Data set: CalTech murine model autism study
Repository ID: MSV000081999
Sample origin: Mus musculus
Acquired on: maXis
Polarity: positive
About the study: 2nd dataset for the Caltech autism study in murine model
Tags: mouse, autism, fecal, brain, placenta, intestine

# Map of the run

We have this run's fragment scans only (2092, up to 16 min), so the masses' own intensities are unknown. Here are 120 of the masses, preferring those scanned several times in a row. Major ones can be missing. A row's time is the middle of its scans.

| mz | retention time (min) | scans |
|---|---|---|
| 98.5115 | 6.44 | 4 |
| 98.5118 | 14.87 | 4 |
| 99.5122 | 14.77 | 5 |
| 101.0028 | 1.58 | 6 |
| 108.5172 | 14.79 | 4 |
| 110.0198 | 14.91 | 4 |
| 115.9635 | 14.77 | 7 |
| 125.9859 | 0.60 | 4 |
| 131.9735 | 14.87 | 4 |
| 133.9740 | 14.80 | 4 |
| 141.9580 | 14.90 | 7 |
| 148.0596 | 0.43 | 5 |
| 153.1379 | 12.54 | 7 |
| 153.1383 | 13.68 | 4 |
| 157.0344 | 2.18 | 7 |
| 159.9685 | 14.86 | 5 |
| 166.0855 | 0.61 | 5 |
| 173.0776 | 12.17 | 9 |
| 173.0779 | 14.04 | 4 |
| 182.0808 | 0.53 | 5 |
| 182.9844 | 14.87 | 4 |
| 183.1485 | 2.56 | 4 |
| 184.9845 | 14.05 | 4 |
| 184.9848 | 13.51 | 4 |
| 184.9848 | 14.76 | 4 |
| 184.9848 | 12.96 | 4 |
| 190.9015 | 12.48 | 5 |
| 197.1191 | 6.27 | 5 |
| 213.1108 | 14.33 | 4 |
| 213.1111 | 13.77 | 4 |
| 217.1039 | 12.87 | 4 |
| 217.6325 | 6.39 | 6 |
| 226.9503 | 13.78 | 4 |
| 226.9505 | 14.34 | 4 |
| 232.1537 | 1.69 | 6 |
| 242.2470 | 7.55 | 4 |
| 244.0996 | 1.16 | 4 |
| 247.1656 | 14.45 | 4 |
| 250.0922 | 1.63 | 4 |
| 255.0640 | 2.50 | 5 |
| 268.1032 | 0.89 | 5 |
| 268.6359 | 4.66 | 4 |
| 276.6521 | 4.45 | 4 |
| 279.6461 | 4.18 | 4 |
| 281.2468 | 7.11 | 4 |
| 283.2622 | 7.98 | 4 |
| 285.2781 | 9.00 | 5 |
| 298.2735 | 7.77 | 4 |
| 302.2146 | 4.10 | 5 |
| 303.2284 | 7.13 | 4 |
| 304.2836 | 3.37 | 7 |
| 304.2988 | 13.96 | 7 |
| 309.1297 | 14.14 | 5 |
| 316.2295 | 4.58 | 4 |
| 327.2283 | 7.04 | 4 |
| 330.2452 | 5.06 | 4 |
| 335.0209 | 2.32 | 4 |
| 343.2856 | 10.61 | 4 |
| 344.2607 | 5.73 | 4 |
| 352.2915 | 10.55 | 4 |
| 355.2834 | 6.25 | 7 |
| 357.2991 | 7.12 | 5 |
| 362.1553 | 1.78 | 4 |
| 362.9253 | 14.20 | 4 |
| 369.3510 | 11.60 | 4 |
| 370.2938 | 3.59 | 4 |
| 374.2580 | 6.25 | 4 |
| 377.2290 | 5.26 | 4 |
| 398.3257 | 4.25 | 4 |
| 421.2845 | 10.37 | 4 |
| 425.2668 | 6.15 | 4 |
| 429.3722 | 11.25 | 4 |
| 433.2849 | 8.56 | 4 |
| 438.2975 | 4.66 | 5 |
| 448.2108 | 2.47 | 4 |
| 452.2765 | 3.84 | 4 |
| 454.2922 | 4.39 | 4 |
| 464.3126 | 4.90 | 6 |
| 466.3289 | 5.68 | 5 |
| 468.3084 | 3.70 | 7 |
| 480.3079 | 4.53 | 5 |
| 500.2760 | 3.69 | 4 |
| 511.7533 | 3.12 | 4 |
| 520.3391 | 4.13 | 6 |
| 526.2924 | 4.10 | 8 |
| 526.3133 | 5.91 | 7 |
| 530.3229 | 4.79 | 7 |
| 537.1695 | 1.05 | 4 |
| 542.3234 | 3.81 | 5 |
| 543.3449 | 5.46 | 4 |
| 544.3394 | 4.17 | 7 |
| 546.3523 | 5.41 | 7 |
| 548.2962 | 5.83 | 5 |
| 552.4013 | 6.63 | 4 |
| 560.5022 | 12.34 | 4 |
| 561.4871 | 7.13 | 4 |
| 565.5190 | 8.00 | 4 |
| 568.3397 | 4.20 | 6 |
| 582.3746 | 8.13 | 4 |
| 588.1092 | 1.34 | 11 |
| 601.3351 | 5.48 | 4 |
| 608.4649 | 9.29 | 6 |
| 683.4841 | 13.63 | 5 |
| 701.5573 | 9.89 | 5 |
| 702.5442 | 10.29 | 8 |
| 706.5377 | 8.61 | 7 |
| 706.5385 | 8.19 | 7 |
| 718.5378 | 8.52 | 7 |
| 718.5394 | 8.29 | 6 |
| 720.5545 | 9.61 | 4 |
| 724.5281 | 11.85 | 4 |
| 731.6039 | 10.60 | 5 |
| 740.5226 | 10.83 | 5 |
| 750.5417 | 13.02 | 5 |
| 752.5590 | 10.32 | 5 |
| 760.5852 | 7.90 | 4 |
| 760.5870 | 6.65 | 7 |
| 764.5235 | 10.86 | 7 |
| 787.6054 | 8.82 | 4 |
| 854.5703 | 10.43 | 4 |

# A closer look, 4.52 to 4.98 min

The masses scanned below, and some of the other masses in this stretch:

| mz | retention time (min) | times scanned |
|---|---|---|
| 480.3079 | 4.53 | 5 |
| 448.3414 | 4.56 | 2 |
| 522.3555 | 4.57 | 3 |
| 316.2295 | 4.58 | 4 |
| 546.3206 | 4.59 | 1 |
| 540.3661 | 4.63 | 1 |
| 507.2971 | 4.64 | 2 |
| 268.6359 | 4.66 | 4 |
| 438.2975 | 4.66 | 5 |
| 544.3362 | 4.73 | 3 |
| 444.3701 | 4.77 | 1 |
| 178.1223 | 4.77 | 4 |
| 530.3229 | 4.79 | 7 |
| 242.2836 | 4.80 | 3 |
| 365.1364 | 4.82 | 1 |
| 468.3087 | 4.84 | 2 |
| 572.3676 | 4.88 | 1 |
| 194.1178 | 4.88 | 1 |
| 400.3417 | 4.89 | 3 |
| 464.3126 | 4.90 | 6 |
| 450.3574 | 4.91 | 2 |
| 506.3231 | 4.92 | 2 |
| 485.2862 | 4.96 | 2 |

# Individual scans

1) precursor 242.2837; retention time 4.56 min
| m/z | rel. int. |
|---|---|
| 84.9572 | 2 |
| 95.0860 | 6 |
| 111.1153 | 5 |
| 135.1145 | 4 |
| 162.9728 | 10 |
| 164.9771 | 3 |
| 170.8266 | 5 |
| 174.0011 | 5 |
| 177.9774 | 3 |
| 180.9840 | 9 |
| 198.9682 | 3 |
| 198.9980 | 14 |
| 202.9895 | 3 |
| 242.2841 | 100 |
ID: Tentative composition C16H36N+.

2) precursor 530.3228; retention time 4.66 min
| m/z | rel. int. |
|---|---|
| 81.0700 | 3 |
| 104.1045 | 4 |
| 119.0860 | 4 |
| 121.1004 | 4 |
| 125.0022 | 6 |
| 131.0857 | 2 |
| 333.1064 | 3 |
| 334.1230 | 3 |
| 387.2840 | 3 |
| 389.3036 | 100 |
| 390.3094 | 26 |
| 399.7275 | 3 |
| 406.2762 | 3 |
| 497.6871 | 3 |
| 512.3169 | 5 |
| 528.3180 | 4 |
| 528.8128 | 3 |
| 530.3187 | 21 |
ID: Lipid: LPE 22:4 (C27H48NO7P, [M+H]+).
Peaks:
- 119.0860 C9H11+
- 121.1004 C9H13+
- 389.3036 C25H41O3+ (C2H8NO4P lost)
- 530.3187 C27H49NO7P+ precursor

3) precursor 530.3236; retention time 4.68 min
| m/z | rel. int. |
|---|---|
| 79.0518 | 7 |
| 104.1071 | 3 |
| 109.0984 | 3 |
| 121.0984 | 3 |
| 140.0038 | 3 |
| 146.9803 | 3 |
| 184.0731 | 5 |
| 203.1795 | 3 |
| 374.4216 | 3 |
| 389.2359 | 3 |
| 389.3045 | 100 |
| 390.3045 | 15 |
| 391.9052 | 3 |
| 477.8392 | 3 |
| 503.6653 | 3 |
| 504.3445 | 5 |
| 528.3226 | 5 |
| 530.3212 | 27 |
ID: The ion is C27H49NO7P+. Estimated probability 0.99. Class: Glycerophospholipids.
Peaks:
- 184.0731 C5H15NO4P+
- 389.3045 C25H41O3+ (C2H8NO4P lost)
- 530.3212 C27H49NO7P+ precursor

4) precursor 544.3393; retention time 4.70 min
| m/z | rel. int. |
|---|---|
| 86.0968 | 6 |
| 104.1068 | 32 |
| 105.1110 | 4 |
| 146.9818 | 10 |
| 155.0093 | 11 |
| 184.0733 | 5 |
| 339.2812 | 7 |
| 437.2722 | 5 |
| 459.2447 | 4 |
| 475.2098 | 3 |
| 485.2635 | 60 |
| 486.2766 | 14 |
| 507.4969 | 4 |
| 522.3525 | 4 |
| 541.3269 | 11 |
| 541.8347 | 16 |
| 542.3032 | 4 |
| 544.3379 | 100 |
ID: Tentatively the lipid LPC 18:1 (C26H52NO7P, [M+Na]+). A better scan would help confirm this. Estimated probability 0.68.
Peaks:
- 86.0968 C5H12N+
- 104.1068 C5H14NO+
- 146.9818 C2H5NaO4P+
- 459.2447 C21H41NaO7P+ (C5H11N lost)
- 485.2635 C23H43NaO7P+ (C3H9N lost)

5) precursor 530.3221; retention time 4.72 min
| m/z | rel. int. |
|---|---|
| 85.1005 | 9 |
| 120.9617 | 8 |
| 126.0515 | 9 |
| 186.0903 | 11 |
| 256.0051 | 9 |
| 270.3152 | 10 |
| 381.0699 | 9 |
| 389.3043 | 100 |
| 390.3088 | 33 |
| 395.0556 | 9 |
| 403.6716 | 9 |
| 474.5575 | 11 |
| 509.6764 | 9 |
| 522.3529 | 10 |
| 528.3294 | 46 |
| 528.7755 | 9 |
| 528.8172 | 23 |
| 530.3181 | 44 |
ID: lysophosphatidylethanolamine; LPE 22:4; C27H48NO7P; [M+H]+.
Peaks:
- 85.1005 C6H13+
- 186.0903 C12H12NO+
- 270.3152 C18H40N+
- 389.3043 C25H41O3+ (C2H8NO4P lost)
- 530.3181 C27H49NO7P+ precursor

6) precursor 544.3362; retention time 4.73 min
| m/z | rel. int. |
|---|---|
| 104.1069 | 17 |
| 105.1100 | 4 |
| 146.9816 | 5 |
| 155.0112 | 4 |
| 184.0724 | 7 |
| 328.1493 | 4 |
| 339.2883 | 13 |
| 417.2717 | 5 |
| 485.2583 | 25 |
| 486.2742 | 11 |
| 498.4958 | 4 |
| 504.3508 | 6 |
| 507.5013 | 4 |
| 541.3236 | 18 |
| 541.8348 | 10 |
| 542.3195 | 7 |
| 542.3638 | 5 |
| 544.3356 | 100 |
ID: The ion is C26H52NNaO7P+.

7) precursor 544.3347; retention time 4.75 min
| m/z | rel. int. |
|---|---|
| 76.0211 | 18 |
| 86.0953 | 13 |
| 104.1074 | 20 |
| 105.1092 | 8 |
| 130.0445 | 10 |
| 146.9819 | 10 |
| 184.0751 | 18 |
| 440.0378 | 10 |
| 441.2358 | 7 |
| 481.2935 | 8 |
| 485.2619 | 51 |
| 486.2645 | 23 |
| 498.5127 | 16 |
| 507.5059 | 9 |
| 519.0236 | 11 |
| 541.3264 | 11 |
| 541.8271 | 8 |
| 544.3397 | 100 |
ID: Precursor loses C3H9N to 485.2619. Small ions: 104.1074 C5H14NO+, 86.0953 C5H12N+. Commonly read as 104.1074 (choline), though other structures fit. No confident formula. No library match.

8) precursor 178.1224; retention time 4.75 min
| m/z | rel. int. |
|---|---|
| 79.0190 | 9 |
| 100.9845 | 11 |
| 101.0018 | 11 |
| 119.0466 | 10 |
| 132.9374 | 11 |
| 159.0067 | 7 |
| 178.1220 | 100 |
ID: Tentative composition C11H16NO+.

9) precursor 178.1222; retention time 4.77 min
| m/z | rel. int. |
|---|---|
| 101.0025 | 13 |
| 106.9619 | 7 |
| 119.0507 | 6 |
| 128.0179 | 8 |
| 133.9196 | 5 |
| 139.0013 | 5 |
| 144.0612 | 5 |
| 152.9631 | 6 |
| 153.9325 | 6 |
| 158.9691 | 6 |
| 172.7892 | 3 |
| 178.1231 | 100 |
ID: Tentative composition C11H16NO+. A better scan would help confirm this.

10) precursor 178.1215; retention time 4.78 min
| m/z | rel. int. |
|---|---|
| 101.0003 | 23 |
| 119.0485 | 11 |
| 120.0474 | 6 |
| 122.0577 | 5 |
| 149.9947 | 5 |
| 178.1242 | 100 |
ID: Precursor loses C4H8 to 122.0577, C3H9N to 119.0485. No confident formula. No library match.

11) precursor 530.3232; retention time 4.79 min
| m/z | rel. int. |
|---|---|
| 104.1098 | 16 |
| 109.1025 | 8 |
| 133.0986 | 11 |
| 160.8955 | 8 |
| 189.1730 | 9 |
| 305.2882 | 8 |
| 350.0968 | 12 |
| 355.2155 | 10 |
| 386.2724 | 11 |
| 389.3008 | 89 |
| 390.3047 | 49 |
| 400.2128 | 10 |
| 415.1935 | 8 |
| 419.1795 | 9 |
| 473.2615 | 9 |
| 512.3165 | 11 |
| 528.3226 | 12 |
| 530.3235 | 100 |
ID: Fragments are those of a lysophosphatidylethanolamine. Mass fits LPE 22:4, C27H48NO7P, as [M+H]+.
Peaks:
- 400.2128 C24H33O3P+•
- 530.3235 C27H49NO7P+ precursor

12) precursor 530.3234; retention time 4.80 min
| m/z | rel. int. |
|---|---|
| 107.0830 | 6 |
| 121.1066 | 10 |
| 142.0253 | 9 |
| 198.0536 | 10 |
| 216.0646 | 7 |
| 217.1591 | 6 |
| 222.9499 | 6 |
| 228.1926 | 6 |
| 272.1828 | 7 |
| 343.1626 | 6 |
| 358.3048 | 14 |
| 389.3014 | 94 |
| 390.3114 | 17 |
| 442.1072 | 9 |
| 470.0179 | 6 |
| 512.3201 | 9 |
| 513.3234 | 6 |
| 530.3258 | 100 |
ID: LPE 22:4, C27H48NO7P, [M+H]+; lysophosphatidylethanolamine by its class-specific fragments.
Peaks:
- 142.0253 C2H9NO4P+
- 198.0536 C12H8NO2+
- 216.0646 C12H10NO3+
- 389.3014 C25H41O3+ (C2H8NO4P lost)
- 390.3114 C21H45NO3P+ (C6H4O4 lost)
- 530.3258 C27H49NO7P+ precursor

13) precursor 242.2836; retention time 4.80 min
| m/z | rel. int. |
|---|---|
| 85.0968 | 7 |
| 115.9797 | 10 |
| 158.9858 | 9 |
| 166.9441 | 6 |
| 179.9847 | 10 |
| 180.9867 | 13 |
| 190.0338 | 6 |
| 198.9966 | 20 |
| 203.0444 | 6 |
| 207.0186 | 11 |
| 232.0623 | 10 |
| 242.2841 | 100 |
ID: Tentative composition C16H36N+.

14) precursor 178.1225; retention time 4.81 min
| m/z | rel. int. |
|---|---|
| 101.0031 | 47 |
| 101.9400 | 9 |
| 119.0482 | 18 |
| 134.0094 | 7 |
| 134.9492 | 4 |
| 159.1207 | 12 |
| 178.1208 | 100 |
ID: Tentative composition C11H16NO+.

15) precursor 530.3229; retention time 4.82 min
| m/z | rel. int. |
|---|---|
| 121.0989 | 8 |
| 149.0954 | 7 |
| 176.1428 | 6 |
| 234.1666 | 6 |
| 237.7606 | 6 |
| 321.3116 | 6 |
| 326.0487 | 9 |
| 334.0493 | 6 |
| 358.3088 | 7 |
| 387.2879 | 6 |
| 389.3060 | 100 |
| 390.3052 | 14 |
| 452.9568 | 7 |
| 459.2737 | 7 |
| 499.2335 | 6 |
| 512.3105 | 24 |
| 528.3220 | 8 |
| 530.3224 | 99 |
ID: Level 3: LPE 22:4 | C27H48NO7P | [M+H]+.
Peaks:
- 149.0954 C10H13O+
- 176.1428 C12H18N+
- 358.3088 C24H40NO+ (C3H9O6P lost)
- 387.2879 C25H39O3+
- 512.3105 C27H47NO6P+ (H2O lost)
- 530.3224 C27H49NO7P+ precursor

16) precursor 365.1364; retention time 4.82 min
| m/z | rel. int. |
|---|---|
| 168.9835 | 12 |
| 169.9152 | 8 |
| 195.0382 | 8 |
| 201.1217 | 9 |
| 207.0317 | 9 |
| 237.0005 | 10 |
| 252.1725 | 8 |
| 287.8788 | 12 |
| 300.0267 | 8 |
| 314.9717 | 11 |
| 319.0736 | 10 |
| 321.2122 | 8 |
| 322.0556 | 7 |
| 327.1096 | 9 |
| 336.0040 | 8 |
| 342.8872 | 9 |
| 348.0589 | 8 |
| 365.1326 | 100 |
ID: Tentative composition C20H22NaO5+. This ion alone may not settle the call.

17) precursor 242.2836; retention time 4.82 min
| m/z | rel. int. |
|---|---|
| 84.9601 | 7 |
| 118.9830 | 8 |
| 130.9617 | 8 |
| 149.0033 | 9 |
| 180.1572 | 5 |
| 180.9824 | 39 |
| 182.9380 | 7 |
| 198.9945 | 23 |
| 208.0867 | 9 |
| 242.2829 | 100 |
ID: Tentative composition C16H36N+.

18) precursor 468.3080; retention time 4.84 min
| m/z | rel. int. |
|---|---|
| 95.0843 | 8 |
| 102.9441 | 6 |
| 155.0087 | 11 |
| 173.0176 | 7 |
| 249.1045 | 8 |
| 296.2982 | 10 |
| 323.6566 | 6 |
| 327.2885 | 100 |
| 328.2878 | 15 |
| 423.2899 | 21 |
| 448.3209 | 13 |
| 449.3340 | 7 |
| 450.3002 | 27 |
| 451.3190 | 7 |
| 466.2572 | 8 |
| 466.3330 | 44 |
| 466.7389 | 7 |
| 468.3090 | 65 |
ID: LPE 17:0, C22H46NO7P, [M+H]+; lysophosphatidylethanolamine by its class-specific fragments.
Peaks:
- 95.0843 C7H11+
- 327.2885 C20H39O3+ (C2H8NO4P lost)
- 468.3090 C22H47NO7P+ precursor

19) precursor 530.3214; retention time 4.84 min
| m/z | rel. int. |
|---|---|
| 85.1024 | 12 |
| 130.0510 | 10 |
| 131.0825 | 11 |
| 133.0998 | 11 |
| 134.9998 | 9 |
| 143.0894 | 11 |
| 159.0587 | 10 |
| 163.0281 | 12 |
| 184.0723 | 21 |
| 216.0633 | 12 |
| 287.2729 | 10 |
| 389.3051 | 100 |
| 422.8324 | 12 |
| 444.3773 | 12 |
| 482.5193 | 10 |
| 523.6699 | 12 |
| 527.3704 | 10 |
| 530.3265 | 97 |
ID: Formula only (level 4): ion C27H49NO7P+; adduct uncertain.
Peaks:
- 133.0998 C10H13+
- 184.0723 C5H15NO4P+
- 216.0633 C5H15NO6P+
- 287.2729 C21H35+
- 389.3051 C25H41O3+ (C2H8NO4P lost)
- 530.3265 C27H49NO7P+ precursor

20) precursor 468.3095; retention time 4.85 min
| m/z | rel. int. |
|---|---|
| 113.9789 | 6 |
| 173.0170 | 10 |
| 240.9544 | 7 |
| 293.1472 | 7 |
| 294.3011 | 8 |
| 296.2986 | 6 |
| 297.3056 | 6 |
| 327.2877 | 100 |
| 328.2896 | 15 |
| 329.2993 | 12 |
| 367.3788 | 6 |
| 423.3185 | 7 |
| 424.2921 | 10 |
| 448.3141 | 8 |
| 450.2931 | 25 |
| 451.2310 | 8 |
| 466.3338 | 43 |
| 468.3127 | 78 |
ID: [M+H]+ of LPE 17:0, C22H46NO7P (rule-based lipid annotation).
Peaks:
- 327.2877 C20H39O3+ (C2H8NO4P lost)

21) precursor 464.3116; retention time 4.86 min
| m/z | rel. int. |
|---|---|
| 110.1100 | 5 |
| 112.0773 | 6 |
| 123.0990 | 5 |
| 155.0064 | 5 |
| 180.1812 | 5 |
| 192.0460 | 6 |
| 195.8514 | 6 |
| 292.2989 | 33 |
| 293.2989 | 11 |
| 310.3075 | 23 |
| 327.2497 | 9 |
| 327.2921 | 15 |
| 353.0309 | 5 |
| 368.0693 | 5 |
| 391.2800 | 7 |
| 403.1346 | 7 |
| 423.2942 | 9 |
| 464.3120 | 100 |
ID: The ion is C23H47NO6P+. A better scan would help confirm this.

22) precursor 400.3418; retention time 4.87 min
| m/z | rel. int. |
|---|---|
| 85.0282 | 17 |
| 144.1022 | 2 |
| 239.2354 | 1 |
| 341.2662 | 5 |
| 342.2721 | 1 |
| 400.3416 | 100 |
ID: Lipid: CAR 16:0 (C23H45NO4, [M+H]+).
Peaks:
- 85.0282 C4H5O2+
- 144.1022 C7H14NO2+
- 239.2354 C16H31O+ (C7H15NO3 lost)
- 341.2662 C20H37O4+ (C3H9N lost)
- 400.3416 C23H46NO4+ precursor

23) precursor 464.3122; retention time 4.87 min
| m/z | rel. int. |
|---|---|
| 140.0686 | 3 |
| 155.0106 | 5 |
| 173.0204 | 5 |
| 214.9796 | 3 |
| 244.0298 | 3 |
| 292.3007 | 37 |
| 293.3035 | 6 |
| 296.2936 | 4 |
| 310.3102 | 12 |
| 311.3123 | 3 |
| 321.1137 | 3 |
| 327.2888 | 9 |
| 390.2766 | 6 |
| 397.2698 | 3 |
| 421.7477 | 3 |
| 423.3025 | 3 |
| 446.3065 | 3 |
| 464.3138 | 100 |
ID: The ion is C23H47NO6P+.

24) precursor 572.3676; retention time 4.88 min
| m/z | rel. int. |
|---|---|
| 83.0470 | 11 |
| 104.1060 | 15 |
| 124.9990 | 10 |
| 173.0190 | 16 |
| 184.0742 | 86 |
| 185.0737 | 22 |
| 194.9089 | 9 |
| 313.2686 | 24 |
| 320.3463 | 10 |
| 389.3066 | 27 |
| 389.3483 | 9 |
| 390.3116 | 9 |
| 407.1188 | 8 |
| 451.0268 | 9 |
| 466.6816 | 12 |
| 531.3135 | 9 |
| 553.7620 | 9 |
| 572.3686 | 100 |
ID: Ion C30H55NO7P+, likely [M+H]+ of C30H54NO7P; structure open. A better scan would help confirm this. Estimated probability 0.80.
Peaks:
- 104.1060 C5H14NO+
- 124.9990 C2H6O4P+
- 389.3066 C28H39N+•
- 572.3686 C30H55NO7P+ precursor

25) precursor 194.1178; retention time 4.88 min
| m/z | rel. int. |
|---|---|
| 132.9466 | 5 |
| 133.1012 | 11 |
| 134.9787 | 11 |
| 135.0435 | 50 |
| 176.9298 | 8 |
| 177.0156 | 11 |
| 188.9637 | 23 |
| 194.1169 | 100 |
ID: Tentative composition C11H16NO2+. Estimated probability 0.87.
Peaks:
- 133.1012 C10H13+ (CH3NO2 lost)
- 135.0435 C8H7O2+ (C3H9N lost)
- 194.1169 C11H16NO2+ precursor

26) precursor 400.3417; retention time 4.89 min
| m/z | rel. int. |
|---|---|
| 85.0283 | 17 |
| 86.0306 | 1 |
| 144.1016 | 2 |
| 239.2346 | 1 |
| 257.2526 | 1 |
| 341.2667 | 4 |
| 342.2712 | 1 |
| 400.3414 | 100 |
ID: CAR 16:0, C23H45NO4, [M+H]+; acylcarnitine by its class-specific fragments. The spectrum gives chain length, not branching or attachment site.
Peaks:
- 85.0283 C4H5O2+
- 144.1016 C7H14NO2+
- 341.2667 C20H37O4+ (C3H9N lost)
- 400.3414 C23H46NO4+ precursor

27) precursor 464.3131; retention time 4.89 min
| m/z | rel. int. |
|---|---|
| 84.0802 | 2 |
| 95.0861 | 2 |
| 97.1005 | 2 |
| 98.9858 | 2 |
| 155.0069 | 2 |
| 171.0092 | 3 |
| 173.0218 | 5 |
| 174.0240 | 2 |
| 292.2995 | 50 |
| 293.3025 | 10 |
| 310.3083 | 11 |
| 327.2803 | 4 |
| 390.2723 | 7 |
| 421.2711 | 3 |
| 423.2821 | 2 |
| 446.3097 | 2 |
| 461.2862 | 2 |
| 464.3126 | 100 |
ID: C23H46NO6P, [M+H]+: LPE O-18:2 or an isomer (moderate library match).
Peaks:
- 292.2995 C20H38N+ (C3H9O6P lost)
- 310.3083 C20H40NO+ (C3H7O5P lost)
- 464.3126 C23H47NO6P+ precursor

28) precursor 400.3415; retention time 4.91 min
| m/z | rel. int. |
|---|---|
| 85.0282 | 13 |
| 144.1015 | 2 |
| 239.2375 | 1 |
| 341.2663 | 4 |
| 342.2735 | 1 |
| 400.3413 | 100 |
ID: [M+H]+ of CAR 16:0, C23H45NO4 (rule-based lipid annotation).
Peaks:
- 85.0282 C4H5O2+
- 144.1015 C7H14NO2+
- 341.2663 C20H37O4+ (C3H9N lost)
- 400.3413 C23H46NO4+ precursor

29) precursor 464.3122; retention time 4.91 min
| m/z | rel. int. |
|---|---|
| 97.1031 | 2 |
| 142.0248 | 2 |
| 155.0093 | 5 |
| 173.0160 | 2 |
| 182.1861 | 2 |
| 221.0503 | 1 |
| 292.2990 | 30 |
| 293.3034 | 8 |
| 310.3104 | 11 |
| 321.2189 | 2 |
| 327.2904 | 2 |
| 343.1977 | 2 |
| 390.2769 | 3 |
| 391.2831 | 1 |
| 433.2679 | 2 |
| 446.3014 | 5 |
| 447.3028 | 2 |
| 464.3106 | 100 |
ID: Ion C23H47NO6P+, likely [M+H]+ of C23H46NO6P; structure open. Estimated probability 0.91.
Peaks:
- 155.0093 C3H8O5P+
- 292.2990 C20H38N+ (C3H9O6P lost)
- 310.3104 C20H40NO+ (C3H7O5P lost)
- 321.2189 C16H34O4P+ (C7H13NO2 lost)
- 390.2769 C20H41NO4P+ (C3H6O2 lost)
- 433.2679 C22H42O6P+ (CH5N lost)
- 446.3014 C23H45NO5P+ (H2O lost)
- 464.3106 C23H47NO6P+ precursor

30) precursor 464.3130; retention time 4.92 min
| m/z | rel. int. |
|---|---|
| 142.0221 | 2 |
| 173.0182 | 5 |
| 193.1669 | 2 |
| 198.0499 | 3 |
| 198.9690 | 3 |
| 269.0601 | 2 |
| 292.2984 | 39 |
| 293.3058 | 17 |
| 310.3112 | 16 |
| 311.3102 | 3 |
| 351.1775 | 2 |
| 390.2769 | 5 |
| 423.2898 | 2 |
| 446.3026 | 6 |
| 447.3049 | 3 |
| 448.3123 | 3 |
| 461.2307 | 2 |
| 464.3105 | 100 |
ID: Tentatively the lipid LPE O-18:2 (C23H46NO6P, [M+H]+). Estimated probability 0.58.
Peaks:
- 292.2984 C20H38N+ (C3H9O6P lost)
- 390.2769 C20H41NO4P+ (C3H6O2 lost)
- 446.3026 C23H45NO5P+ (H2O lost)
- 464.3105 C23H47NO6P+ precursor

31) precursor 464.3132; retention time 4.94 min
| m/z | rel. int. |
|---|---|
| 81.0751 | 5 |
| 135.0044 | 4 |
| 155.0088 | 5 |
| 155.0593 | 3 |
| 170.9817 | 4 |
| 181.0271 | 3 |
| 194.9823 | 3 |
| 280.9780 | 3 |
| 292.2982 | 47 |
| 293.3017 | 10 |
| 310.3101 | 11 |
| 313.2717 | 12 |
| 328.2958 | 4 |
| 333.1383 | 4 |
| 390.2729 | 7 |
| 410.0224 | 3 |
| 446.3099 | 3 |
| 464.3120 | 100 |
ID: The ion is C23H47NO6P+. Estimated probability 0.98.
Peaks:
- 155.0088 C3H8O5P+
- 292.2982 C20H38N+ (C3H9O6P lost)
- 310.3101 C20H40NO+ (C3H7O5P lost)
- 313.2717 C19H37O3+ (C4H10NO3P lost)
- 464.3120 C23H47NO6P+ precursor

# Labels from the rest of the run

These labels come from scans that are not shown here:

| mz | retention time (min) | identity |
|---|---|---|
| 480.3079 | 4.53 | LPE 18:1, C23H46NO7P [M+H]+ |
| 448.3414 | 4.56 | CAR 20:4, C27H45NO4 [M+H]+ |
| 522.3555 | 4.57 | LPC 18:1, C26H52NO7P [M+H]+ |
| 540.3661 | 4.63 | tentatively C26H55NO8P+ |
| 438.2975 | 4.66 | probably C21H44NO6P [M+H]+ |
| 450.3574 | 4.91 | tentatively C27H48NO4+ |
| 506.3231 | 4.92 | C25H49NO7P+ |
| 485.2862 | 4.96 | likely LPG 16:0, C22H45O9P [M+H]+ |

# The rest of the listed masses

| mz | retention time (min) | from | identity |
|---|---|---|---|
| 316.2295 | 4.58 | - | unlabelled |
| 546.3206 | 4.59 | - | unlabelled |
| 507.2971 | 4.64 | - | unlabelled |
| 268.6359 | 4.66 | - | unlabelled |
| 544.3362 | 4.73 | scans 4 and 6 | tentatively LPC 18:1, C26H52NO7P [M+Na]+ |
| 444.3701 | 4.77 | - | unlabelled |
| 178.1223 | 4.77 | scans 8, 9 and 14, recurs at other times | tentatively C11H16NO+ (perhaps background, or a peak's tail) |
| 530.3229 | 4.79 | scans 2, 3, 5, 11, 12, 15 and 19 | LPE 22:4, C27H48NO7P [M+H]+ |
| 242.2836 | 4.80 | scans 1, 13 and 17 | tentatively C16H36N+ |
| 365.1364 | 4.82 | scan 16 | tentatively C20H22NaO5+ |
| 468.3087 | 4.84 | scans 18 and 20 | LPE 17:0, C22H46NO7P [M+H]+ |
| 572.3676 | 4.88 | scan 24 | probably C30H54NO7P [M+H]+ |
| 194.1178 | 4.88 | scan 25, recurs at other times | tentatively C11H16NO2+ (perhaps background, or a peak's tail) |
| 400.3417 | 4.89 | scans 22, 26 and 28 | CAR 16:0, C23H45NO4 [M+H]+ |
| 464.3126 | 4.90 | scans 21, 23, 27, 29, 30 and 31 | tentatively LPE O-18:2 or an isomer, C23H46NO6P [M+H]+ |